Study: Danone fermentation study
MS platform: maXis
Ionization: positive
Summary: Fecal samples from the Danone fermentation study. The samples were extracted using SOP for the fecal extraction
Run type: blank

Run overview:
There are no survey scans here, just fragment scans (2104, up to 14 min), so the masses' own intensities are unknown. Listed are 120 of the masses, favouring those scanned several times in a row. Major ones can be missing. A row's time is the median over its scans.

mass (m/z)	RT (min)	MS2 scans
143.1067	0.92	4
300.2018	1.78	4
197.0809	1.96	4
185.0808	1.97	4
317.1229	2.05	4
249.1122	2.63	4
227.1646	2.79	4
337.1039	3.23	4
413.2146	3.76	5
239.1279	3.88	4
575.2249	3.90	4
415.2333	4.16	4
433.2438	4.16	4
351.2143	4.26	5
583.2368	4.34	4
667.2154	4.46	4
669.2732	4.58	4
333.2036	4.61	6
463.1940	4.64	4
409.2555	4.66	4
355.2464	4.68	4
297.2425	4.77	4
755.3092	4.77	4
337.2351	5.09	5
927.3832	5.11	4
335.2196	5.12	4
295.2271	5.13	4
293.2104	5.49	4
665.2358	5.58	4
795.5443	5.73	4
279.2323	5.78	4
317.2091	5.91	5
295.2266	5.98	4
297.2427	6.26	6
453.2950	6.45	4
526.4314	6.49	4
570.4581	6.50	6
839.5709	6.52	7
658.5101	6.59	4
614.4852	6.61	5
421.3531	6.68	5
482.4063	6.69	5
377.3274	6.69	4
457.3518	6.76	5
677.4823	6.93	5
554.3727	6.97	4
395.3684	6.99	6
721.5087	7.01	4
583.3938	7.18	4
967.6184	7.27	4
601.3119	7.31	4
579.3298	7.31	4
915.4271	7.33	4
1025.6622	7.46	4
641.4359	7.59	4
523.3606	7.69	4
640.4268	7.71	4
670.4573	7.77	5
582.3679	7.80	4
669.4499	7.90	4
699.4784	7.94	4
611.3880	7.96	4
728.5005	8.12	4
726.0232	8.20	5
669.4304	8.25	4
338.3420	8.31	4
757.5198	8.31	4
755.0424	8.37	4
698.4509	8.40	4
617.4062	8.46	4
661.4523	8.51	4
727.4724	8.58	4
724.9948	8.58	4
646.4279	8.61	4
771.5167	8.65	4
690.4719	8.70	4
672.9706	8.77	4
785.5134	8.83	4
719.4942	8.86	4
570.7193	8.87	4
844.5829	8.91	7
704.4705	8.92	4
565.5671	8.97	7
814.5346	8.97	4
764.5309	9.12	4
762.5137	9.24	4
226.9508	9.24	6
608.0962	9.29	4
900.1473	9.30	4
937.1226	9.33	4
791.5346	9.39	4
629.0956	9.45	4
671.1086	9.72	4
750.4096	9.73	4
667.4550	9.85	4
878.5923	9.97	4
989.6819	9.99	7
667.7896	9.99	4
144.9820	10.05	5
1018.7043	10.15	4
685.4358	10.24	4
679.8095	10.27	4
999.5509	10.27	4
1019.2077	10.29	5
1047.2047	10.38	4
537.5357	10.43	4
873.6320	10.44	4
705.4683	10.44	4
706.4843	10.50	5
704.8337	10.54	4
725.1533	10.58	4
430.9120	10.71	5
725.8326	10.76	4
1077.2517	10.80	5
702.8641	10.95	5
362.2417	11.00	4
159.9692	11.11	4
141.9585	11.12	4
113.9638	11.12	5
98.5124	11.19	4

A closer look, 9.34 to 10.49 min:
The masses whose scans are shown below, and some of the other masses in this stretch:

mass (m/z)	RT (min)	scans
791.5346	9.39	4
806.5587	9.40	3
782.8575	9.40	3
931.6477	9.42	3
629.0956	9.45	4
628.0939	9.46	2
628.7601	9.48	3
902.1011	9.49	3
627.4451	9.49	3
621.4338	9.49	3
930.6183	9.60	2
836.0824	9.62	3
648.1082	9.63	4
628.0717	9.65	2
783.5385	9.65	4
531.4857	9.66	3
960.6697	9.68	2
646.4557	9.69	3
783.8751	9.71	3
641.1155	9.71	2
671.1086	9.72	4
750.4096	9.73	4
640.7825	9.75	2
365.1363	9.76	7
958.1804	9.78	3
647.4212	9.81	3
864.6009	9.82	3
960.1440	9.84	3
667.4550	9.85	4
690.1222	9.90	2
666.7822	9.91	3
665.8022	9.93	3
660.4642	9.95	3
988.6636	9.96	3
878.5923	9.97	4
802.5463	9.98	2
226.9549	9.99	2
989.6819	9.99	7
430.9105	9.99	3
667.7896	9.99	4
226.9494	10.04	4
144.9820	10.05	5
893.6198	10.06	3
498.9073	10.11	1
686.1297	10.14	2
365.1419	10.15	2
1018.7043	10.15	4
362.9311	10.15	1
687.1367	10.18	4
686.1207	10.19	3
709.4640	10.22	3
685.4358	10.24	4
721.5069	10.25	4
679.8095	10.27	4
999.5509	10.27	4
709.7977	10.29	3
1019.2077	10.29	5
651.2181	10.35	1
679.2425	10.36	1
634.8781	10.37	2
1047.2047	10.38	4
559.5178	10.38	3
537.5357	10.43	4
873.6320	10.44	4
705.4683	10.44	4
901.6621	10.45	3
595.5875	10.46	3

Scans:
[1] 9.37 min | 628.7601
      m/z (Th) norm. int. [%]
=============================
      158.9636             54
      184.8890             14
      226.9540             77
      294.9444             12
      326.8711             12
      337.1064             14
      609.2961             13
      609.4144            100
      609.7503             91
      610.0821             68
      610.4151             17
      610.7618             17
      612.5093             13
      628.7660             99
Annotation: Likely inorganic or metal-containing ion. Estimated probability 0.65.

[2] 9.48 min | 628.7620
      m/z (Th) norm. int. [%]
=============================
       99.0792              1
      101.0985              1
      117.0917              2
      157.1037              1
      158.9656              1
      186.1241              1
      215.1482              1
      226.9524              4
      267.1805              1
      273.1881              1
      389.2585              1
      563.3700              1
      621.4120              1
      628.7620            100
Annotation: Likely inorganic or metal-containing ion. A better scan would help confirm this. Estimated probability 0.78.

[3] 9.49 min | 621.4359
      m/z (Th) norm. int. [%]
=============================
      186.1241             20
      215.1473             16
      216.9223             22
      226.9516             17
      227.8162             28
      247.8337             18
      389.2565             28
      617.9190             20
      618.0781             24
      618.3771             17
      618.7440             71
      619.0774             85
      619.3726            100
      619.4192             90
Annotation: Tentative composition C36H61O8+. Some main peaks are unassigned, so the spectrum may be mixed.

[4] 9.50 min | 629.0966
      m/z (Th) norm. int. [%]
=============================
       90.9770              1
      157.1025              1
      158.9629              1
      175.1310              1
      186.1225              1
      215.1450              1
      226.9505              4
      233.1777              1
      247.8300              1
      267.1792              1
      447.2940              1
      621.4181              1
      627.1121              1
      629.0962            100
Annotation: Likely inorganic or metal-containing ion. A better scan would help confirm this. Estimated probability 0.76.

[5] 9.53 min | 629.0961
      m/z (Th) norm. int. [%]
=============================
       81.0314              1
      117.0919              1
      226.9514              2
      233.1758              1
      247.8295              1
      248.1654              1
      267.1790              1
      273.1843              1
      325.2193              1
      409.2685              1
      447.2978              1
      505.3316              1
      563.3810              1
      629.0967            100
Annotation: Likely inorganic or metal-containing ion. A better scan would help confirm this. Estimated probability 0.68.

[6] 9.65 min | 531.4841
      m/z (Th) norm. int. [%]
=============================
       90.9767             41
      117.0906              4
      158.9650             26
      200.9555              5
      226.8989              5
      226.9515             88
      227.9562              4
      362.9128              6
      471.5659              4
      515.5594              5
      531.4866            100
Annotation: Tentative composition C32H64N2NaO2+. Another ion of the same compound would help confirm this. Some main peaks are unassigned, so the spectrum may be mixed.

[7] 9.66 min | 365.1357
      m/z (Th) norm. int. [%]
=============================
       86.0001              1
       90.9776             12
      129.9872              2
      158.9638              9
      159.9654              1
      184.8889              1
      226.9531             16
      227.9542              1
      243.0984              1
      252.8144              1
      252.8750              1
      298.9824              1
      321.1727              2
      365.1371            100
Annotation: Tentative composition C20H22NaO5+. A better scan would help confirm this.

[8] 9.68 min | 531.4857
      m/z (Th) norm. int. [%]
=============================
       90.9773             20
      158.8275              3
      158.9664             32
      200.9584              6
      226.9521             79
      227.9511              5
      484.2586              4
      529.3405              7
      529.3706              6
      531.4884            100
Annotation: Tentative composition C32H64N2NaO2+. Another ion of the same compound would help confirm this.

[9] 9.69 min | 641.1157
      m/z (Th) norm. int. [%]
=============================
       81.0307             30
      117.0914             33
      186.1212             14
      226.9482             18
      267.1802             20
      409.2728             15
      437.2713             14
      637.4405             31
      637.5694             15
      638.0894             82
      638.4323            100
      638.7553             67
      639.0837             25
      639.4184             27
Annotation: Tentative composition C30H25O16+. A better scan would help confirm this. Some main peaks are unassigned, so the spectrum may be mixed.

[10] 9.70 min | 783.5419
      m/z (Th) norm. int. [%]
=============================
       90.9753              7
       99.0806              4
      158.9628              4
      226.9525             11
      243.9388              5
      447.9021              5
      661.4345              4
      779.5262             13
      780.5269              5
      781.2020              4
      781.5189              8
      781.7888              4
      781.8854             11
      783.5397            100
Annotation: Small ions: 99.0806 C6H11O+. No confident formula. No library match.

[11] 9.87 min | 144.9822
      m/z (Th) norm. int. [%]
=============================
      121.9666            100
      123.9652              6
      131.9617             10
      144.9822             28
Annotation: Likely inorganic or metal-containing ion. Estimated probability 0.80.

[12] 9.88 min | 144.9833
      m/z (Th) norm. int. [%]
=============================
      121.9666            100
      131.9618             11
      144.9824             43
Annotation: Tentative composition C5H2N2NaS+. A better scan would help confirm this. Some main peaks are unassigned, so the spectrum may be mixed.

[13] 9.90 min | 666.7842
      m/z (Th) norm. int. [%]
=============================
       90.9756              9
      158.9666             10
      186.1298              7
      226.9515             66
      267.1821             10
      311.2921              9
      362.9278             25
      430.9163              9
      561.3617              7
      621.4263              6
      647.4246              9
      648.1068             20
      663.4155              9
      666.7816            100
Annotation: Likely inorganic or metal-containing ion. Estimated probability 0.80.

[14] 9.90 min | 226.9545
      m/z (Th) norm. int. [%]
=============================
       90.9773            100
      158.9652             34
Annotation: Likely salt cluster ion. Estimated probability 0.97.

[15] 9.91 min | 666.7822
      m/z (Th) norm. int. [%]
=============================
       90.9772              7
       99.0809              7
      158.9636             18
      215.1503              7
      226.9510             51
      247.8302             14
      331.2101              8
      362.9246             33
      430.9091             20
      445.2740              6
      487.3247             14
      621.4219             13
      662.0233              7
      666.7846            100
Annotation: Likely inorganic or metal-containing ion. A better scan would help confirm this. Estimated probability 0.78.

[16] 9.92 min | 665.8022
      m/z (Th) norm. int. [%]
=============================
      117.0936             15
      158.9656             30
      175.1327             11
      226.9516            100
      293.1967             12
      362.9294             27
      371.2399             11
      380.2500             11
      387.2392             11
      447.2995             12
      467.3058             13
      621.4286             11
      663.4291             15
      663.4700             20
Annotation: Likely inorganic or metal-containing ion. A better scan would help confirm this. Estimated probability 0.78.

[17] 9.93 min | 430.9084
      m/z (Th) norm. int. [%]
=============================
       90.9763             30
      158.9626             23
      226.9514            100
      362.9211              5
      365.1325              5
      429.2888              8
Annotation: Likely inorganic or metal-containing ion. Estimated probability 0.80.

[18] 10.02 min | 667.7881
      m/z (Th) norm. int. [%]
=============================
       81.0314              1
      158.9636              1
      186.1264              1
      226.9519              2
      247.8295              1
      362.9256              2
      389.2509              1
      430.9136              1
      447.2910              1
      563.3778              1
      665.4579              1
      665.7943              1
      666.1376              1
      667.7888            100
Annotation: Likely inorganic or metal-containing ion. A better scan would help confirm this. Estimated probability 0.78.

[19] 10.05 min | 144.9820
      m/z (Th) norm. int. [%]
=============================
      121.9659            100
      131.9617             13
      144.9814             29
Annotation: Likely inorganic or metal-containing ion. Estimated probability 0.80.

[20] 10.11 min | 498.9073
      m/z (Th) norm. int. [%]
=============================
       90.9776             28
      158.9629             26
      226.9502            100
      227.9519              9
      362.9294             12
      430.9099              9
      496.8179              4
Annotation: Likely inorganic or metal-containing ion. Estimated probability 0.80.

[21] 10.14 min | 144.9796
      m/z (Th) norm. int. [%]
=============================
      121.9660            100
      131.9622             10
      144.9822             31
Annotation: Likely inorganic or metal-containing ion. A better scan would help confirm this. Estimated probability 0.52.

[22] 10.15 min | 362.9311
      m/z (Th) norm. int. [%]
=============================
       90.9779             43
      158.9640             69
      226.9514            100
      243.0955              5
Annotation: Reads as salt cluster ion (C2H9O10SNa6+). Estimated probability 0.97.

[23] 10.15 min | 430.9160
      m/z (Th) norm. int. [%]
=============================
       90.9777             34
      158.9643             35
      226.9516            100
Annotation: Likely salt cluster ion. Estimated probability 0.80.

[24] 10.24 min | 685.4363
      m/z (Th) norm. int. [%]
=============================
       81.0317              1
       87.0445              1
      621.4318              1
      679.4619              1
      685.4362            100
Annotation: Tentative composition C42H63NaO4P+. Another ion of the same compound would help confirm this.

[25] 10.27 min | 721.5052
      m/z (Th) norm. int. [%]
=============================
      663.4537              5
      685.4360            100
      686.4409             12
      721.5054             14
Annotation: Tentative composition C44H70N2O4P+. Another ion of the same compound would help confirm this. Some main peaks are unassigned, so the spectrum may be mixed.

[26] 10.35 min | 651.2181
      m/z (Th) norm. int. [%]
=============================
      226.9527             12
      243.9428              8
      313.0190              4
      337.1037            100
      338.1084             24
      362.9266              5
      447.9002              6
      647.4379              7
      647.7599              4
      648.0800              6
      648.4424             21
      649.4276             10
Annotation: Tentative composition C36H36NaO10+. Estimated probability 0.57.
Peak formulas, by exact mass:
- 337.1037 = C18H18NaO5+
- 313.0190 = C12H9O10+

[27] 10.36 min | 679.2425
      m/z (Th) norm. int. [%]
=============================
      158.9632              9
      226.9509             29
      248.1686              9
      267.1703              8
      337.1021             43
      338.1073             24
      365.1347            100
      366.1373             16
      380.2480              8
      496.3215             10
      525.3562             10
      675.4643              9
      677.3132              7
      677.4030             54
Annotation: C35H35N8O5S+; most likely C35H34N8O5S as [M+H]+. No structure assigned. Estimated probability 0.73.
Peak formulas, by exact mass:
- 338.1073 = C17H16N5OS+
Possible structures for C35H34N8O5S [M+H]+ (probability):
- [C-]#[N+]C(=Cc1cc2c(s1)-c1ccc(N(C)CCOC(=O)NCc3ccc(COc4nc(N)nc5nc[nH]c45)cc3)cc1C2(C)C)C(=O)OC (21%)
- COC(=O)C(C#N)=Cc1cc2c(s1)-c1ccc(N(C)CCOC(=O)NCc3ccc(COc4nc(N)nc5nc[nH]c45)cc3)cc1C2(C)C (10%)
- not listed (69%)

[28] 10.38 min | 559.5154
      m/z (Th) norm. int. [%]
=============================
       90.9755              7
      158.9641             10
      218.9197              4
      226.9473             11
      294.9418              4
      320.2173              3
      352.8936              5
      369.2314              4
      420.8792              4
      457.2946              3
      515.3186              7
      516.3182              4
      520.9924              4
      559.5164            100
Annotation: Tentative composition C34H68N2NaO2+. Another ion of the same compound would help confirm this.

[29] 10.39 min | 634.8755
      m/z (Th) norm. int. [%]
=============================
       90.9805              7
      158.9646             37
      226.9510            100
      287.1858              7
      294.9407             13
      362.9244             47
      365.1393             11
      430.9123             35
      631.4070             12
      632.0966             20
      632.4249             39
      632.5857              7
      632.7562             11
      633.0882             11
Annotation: Likely salt cluster ion. Estimated probability 0.80.

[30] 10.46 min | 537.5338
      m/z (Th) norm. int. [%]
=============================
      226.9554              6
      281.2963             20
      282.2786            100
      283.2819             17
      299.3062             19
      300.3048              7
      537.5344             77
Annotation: Tentatively N-[2-(hexadecanoylamino)ethyl]hexadecanamide, CCCCCCCCCCCCCCCC(=O)NCCNC(=O)CCCCCCCCCCCCCCC or a related isomer (C34H68N2O2, [M+H]+). A better scan would help confirm this. Estimated probability 0.70.
Peak formulas, by exact mass:
- 537.5344 = precursor
- 299.3062 = C18H39N2O+
- 282.2786 = C18H36NO+
- 281.2963 = C18H37N2+

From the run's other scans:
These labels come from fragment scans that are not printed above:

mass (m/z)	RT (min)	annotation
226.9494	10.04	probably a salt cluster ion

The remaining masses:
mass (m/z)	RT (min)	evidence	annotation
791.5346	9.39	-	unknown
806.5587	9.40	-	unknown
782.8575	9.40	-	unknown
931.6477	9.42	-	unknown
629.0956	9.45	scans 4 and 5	probably an inorganic or metal-containing ion
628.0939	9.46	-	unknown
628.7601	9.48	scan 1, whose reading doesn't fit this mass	unknown
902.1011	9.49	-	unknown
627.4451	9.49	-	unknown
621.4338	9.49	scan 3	tentatively C36H61O8+ (the spectrum may be mixed)
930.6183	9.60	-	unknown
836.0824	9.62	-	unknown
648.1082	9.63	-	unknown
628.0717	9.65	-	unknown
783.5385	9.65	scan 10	unknown
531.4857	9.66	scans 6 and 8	tentatively C32H64N2NaO2+ (the spectrum may be mixed)
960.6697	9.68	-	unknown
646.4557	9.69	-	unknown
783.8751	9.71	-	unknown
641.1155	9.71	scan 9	tentatively C30H25O16+ (the spectrum may be mixed)
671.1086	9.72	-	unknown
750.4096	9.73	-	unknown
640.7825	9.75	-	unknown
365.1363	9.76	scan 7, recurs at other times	tentatively C20H22NaO5+ (perhaps background, or a peak's tail)
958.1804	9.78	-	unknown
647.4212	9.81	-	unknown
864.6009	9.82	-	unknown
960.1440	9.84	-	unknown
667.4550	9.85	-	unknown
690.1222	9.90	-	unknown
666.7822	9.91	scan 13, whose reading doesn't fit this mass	unknown
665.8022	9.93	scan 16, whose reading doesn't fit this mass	unknown
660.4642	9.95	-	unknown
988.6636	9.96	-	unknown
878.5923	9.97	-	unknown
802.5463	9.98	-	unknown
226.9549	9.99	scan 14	probably a salt cluster ion
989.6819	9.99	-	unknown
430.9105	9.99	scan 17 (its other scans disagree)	probably an inorganic or metal-containing ion
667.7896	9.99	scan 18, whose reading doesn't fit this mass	unknown
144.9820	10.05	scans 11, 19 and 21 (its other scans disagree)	probably an inorganic or metal-containing ion
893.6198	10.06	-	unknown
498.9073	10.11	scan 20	probably an inorganic or metal-containing ion
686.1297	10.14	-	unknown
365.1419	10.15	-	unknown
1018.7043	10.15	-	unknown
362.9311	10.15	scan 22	probably a salt cluster ion
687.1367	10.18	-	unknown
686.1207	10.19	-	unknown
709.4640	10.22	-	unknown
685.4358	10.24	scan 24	tentatively C42H63NaO4P+
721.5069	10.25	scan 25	tentatively C44H70N2O4P+ (the spectrum may be mixed)
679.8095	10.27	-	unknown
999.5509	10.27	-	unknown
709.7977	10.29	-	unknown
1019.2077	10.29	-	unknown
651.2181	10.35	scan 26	tentatively C36H36NaO10+
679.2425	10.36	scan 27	probably C35H34N8O5S [M+H]+
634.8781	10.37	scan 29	probably a salt cluster ion
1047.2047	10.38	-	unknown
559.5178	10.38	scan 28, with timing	probably [M+Na]+ of the molecule that gives 537.5357 (tentatively N-[2-(hexadecanoylamino)ethyl]hexadecanamide or an isomer), usually a lab contaminant
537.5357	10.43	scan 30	tentatively N-[2-(hexadecanoylamino)ethyl]hexadecanamide or an isomer, C34H68N2O2 [M+H]+, usually a lab contaminant
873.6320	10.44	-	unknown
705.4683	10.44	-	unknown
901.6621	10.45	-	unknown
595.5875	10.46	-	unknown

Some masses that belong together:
- At 10.43 min, 2 masses probably come from one molecule, tentatively N-[2-(hexadecanoylamino)ethyl]hexadecanamide or an isomer (C34H68N2O2), usually a lab contaminant: 537.5357 [M+H]+ and 559.5178 [M+Na]+.